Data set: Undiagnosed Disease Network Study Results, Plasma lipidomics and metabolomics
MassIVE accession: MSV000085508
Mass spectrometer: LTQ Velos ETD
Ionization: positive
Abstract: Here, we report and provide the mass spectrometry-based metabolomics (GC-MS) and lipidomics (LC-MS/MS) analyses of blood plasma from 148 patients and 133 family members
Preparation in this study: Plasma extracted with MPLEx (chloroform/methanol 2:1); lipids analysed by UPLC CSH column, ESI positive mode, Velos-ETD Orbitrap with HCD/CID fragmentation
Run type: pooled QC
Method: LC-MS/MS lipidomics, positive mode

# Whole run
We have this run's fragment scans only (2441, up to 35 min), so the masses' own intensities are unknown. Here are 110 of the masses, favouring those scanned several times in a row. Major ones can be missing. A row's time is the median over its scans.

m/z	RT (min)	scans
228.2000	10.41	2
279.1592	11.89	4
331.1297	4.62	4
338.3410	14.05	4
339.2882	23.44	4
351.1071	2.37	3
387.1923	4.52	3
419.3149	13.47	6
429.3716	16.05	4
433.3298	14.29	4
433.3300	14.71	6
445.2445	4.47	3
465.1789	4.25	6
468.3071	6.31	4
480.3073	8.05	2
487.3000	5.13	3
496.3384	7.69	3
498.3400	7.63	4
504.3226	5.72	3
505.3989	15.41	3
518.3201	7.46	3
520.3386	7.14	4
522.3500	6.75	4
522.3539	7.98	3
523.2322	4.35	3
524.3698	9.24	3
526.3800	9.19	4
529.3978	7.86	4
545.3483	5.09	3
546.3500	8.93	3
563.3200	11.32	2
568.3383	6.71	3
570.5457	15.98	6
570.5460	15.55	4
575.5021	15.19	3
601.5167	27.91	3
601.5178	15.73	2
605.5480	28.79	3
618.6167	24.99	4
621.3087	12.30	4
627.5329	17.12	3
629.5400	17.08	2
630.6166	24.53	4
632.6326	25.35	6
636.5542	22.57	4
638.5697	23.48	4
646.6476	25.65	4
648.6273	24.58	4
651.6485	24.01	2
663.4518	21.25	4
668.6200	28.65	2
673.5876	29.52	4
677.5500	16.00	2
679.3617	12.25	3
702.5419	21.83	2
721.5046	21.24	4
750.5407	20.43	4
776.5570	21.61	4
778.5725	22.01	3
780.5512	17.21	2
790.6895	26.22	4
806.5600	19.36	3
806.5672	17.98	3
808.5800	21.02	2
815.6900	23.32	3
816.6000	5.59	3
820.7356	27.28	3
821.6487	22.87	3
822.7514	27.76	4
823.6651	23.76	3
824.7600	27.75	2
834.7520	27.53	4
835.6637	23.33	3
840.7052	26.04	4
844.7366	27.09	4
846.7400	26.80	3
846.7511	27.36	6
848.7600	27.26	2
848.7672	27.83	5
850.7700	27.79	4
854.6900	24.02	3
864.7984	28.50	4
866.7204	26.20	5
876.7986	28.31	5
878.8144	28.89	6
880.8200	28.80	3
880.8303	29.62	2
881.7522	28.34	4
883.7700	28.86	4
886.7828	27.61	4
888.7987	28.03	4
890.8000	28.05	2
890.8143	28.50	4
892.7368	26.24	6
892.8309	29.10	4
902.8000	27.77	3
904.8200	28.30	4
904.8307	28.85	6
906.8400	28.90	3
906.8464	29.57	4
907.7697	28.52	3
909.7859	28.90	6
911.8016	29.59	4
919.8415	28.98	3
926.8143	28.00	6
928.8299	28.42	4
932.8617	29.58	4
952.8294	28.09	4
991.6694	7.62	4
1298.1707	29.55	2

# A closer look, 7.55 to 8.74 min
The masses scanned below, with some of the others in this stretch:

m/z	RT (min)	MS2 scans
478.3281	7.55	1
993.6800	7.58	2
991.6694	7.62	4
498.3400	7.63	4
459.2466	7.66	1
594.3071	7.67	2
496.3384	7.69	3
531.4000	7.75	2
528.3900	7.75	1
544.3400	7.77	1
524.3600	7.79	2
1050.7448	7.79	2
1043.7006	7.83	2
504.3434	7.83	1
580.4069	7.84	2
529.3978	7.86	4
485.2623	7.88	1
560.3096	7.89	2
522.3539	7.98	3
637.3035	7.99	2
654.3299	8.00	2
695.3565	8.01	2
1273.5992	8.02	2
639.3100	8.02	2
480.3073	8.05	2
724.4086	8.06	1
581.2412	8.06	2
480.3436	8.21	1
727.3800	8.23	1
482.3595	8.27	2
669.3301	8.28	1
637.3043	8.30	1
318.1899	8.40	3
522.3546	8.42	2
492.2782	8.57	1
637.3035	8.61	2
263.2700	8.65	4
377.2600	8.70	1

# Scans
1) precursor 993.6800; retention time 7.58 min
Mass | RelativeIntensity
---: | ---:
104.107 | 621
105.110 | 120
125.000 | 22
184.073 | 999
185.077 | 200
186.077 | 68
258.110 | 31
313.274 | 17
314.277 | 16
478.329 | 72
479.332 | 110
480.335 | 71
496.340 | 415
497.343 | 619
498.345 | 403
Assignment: Tentative composition C48H101N2O14P2+. The selected precursor is its M+2 isotope peak. (p = 0.58)

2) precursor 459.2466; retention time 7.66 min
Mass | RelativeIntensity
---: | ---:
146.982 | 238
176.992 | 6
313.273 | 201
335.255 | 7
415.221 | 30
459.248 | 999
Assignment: Tentatively C=COP(=O)(O)OCC(O)COC(=O)CCCCCCCCCCCCCCC or a related isomer (C21H41O7P, [M+Na]+). (p = 0.51).
Possible structures for C21H41O7P [M+Na]+ (probability): C=COP(=O)(O)OCC(O)COC(=O)CCCCCCCCCCCCCCC, p=25%; CCCCCCCCCCCCCCCC(=O)OCC(O)COP1(=O)OCCO1 (in silico), p=10%; none of these, p=65%
Peak assignments: 459.248 C21H41NaO7P+ (precursor); 415.221 C19H37NaO6P+; 313.273 C19H37O3+; 146.982 C2H5NaO4P+

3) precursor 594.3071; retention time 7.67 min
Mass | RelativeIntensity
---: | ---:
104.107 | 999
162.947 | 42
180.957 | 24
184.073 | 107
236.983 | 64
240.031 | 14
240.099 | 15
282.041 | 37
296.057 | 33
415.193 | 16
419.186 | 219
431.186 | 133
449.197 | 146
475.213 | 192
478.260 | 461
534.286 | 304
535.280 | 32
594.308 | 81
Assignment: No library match. Formula: undetermined. Losses from the precursor: C2H4O2 to 534.286. Fragments with one fitting formula: 104.107 C5H14NO+. Possible markers: 104.107 (choline).

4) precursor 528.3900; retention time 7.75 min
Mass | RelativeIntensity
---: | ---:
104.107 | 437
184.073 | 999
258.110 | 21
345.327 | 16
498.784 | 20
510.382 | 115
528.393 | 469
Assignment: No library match. Tentative formulas, best first: C28H55N3O4P+, score 0.09. Fragments with one fitting formula: 104.107 C5H14NO+. Possible markers: 104.107 (choline).

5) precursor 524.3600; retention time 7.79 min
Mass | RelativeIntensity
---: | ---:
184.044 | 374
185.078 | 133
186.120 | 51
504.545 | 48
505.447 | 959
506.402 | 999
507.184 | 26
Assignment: Tentative composition C26H53NO7P+. The selected precursor is its M+2 isotope peak.

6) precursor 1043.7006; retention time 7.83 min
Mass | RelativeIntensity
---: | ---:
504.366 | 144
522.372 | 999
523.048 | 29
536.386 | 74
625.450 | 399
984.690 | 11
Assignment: Ion formula C52H105N2O14P2+; adduct and structure open. This scan alone may not settle the call. Much of the strong signal is not assigned to this ion.

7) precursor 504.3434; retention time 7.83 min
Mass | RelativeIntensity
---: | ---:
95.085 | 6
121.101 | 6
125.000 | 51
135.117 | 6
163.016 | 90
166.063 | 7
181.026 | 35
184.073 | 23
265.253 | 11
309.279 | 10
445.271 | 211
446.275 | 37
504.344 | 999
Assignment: Lipid LPC O-18:3 (C26H50NO6P, [M+H]+); chains and positions are not fixed. (p = 0.91).
Peak assignments: 504.344 C26H51NO6P+ (precursor); 445.271 C23H42O6P+; 309.279 C20H37O2+; 265.253 C18H33O+; 184.073 C5H15NO4P+; 181.026 C5H10O5P+; 163.016 C5H8O4P+; 125.000 C2H6O4P+

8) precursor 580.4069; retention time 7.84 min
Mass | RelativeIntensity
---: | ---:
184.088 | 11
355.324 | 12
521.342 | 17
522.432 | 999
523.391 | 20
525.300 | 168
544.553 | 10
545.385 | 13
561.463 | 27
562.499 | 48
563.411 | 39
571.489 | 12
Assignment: Tentative composition C28H59N3O7P+. This scan alone may not settle the call. Much of the strong signal is not assigned to this ion.

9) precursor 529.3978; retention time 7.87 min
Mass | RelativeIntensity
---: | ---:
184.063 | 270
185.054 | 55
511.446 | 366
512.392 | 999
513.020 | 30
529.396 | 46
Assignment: Tentative composition C32H53N2O4+. This scan alone may not settle the call. Much of the strong signal is not assigned to this ion.

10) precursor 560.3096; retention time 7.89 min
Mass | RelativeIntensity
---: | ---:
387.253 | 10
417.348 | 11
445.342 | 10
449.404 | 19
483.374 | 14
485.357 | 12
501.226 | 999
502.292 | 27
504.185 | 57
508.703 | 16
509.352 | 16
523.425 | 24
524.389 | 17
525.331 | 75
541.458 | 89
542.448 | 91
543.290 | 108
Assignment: Ion formula C26H52KNO7P+; adduct and structure open. This scan alone may not settle the call.

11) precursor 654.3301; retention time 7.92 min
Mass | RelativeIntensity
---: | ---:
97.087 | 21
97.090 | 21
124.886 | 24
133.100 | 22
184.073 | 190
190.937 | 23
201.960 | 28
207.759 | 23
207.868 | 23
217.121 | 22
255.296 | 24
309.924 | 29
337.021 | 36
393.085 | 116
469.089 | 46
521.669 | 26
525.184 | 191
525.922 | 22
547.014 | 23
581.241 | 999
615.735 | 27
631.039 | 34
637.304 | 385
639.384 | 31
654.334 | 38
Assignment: Tentative composition C33H54NO8P2+. (p = 0.58).
Possible structures for C33H50O8P2 [M+NH4]+ (probability): CC(C)(C)c1ccc(OP2(=O)OCC3(CO2)COP(=O)(Oc2ccc(C(C)(C)C)cc2C(C)(C)C)OC3)c(C(C)(C)C)c1, p=33%; none of these, p=67%
Peak assignments: 654.334 C33H54NO8P2+ (precursor); 637.304 C33H51O8P2+; 581.241 C29H43O8P2+; 393.085 C15H23O8P2+; 184.073 C5H15NO4P+

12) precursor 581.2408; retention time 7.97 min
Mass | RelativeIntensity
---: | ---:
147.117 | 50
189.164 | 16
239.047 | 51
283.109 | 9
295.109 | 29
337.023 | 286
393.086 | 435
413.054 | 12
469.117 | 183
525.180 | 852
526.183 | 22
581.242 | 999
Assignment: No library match. Tentative formulas, best first: C29H43O8P2+, score 0.18. Losses from the precursor: C4H8 to 525.180. Fragments with one fitting formula: 147.117 C11H15+.

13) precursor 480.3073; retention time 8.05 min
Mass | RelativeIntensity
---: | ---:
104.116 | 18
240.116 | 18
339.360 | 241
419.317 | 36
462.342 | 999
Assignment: Tentative composition C23H47NO7P+. This scan alone may not settle the call. Much of the strong signal is not assigned to this ion.

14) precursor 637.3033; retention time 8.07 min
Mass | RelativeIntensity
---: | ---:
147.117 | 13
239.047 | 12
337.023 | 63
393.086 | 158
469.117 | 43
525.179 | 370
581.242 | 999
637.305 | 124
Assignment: Tentative composition C33H51O8P2+. Another ion of the same compound would help confirm this. (p = 0.72).
Peak assignments: 637.305 C33H51O8P2+ (precursor); 581.242 C29H43O8P2+; 525.179 C25H35O8P2+; 469.117 C21H27O8P2+; 393.086 C15H23O8P2+; 337.023 C11H15O8P2+

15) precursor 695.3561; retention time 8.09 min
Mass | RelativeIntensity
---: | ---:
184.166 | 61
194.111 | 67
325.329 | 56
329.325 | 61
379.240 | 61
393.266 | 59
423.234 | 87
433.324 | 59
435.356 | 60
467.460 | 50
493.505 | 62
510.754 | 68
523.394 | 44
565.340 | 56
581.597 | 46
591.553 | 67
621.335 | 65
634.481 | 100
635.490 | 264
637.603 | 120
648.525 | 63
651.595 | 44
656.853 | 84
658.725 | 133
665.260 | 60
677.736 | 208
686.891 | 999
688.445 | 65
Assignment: Tentative composition C35H57N2O8P2+. Another ion of the same compound would help confirm this. Much of the strong signal is not assigned to this ion.

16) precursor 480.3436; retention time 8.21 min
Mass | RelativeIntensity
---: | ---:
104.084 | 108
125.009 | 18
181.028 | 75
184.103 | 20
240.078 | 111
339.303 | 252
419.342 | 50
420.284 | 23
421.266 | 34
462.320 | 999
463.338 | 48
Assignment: Ion formula C24H51NO6P+; adduct and structure open. This scan alone may not settle the call.

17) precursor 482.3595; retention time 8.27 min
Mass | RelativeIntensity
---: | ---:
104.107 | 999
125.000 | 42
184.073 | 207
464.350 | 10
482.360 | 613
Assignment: Likely the lipid LPC O-16:0 (C24H52NO6P, [M+H]+). (p = 0.84).
Peak assignments: 482.360 C24H53NO6P+ (precursor); 184.073 C5H15NO4P+; 125.000 C2H6O4P+; 104.107 C5H14NO+

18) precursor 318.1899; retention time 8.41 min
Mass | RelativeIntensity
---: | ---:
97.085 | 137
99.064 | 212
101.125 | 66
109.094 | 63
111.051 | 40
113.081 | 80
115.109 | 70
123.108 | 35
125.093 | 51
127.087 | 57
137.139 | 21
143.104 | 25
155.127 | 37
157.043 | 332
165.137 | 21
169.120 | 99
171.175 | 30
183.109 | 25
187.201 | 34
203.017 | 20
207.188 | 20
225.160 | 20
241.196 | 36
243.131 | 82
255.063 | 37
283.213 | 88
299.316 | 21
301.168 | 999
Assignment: Ion formula C15H28NO6+; adduct and structure open. This scan alone may not settle the call.

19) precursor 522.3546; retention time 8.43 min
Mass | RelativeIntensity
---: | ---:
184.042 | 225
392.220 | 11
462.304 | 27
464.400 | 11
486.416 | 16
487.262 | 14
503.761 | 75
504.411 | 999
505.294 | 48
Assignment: Tentative composition C26H53NO7P+. This scan alone may not settle the call. Much of the strong signal is not assigned to this ion.

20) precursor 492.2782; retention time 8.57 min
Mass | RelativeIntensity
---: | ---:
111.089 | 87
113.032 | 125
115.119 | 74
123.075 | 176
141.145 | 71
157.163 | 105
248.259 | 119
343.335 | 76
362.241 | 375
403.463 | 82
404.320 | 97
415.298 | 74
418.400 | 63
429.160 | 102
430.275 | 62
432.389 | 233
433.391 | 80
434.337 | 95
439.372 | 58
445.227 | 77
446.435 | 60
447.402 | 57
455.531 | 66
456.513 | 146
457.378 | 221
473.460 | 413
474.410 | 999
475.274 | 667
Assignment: Ion formula C23H42NO10+; adduct and structure open. This scan alone may not settle the call.

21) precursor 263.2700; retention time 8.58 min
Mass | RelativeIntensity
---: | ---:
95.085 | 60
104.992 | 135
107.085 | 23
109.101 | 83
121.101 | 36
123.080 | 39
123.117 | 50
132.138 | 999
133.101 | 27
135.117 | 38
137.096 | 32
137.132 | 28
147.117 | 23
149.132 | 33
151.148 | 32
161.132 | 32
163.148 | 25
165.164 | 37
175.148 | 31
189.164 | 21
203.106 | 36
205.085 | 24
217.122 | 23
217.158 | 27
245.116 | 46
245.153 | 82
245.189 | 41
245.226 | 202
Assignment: Tentative composition C14H35N2O2+. (p = 0.74).
Peak assignments: 132.138 C7H18NO+; 123.117 C9H15+; 109.101 C8H13+; 95.085 C7H11+

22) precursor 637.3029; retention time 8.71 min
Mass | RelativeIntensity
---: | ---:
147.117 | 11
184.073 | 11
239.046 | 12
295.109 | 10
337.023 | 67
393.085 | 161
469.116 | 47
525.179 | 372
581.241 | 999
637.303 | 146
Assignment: [M+H]+ of C33H50O8P2; best candidate, uncertain: CC(C)(C)c1ccc(OP2(=O)OCC3(CO2)COP(=O)(Oc2ccc(C(C)(C)C)cc2C(C)(C)C)OC3)c(C(C)(C)C)c1. This scan alone may not settle the call. (p = 0.59).
Possible structures for C33H50O8P2 [M+H]+ (probability): CC(C)(C)c1ccc(OP2(=O)OCC3(CO2)COP(=O)(Oc2ccc(C(C)(C)C)cc2C(C)(C)C)OC3)c(C(C)(C)C)c1, p=59%; none of these, p=41%
Peak assignments: 637.303 C33H51O8P2+ (precursor); 581.241 C29H43O8P2+; 525.179 C25H35O8P2+; 469.116 C21H27O8P2+; 393.085 C15H23O8P2+; 337.023 C11H15O8P2+

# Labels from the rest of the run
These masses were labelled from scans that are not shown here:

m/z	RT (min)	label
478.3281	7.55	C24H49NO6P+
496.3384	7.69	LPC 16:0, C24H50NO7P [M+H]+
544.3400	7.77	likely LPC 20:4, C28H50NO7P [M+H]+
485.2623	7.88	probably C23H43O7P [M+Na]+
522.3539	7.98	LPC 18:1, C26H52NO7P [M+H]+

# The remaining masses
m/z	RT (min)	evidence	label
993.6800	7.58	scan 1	perhaps an isotope peak of C48H101N2O14P2+
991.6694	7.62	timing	probably [2M+H]+ of the molecule that gives 496.3384 (LPC 16:0)
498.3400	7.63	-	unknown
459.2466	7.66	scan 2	tentatively C=COP(=O)(O)OCC(O)COC(=O)CCCCCCCCCCCCCCC or an isomer, C21H41O7P [M+Na]+
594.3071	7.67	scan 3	unknown
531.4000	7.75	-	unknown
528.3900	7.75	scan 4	unknown
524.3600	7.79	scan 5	perhaps an isotope peak of C26H53NO7P+
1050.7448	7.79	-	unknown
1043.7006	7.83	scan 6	probably C52H105N2O14P2+ (the spectrum may be mixed)
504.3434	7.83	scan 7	LPC O-18:3, C26H50NO6P [M+H]+
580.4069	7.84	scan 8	tentatively C28H59N3O7P+ (the spectrum may be mixed)
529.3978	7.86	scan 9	tentatively C32H53N2O4+ (the spectrum may be mixed)
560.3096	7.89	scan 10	probably C26H52KNO7P+
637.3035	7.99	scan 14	tentatively C33H51O8P2+
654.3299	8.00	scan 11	tentatively C33H54NO8P2+
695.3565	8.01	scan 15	tentatively C35H57N2O8P2+ (the spectrum may be mixed)
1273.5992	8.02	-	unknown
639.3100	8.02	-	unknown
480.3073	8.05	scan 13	tentatively C23H47NO7P+ (the spectrum may be mixed)
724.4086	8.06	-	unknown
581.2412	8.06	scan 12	unknown
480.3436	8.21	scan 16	probably C24H51NO6P+
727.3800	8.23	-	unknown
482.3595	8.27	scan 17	likely LPC O-16:0, C24H52NO6P [M+H]+
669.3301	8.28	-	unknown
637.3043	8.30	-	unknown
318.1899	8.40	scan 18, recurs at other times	probably C15H28NO6+ (perhaps background, or a peak's tail)
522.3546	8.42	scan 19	tentatively C26H53NO7P+ (the spectrum may be mixed)
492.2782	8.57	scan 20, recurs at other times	probably C23H42NO10+ (perhaps background, or a peak's tail)
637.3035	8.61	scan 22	tentatively CC(C)(C)c1ccc(OP2(=O)OCC3(CO2)COP(=O)(Oc2ccc(C(C)(C)C)cc2C(C)(C)C)OC3)c(C(C)(C)C)c1, C33H50O8P2 [M+H]+, usually a lab contaminant
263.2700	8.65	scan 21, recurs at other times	tentatively C14H35N2O2+ (perhaps background, or a peak's tail)
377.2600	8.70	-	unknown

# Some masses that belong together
- At 7.69 min, 2 masses probably come from one molecule, LPC 16:0 (C24H50NO7P): 496.3384 [M+H]+ and 991.6694 [2M+H]+.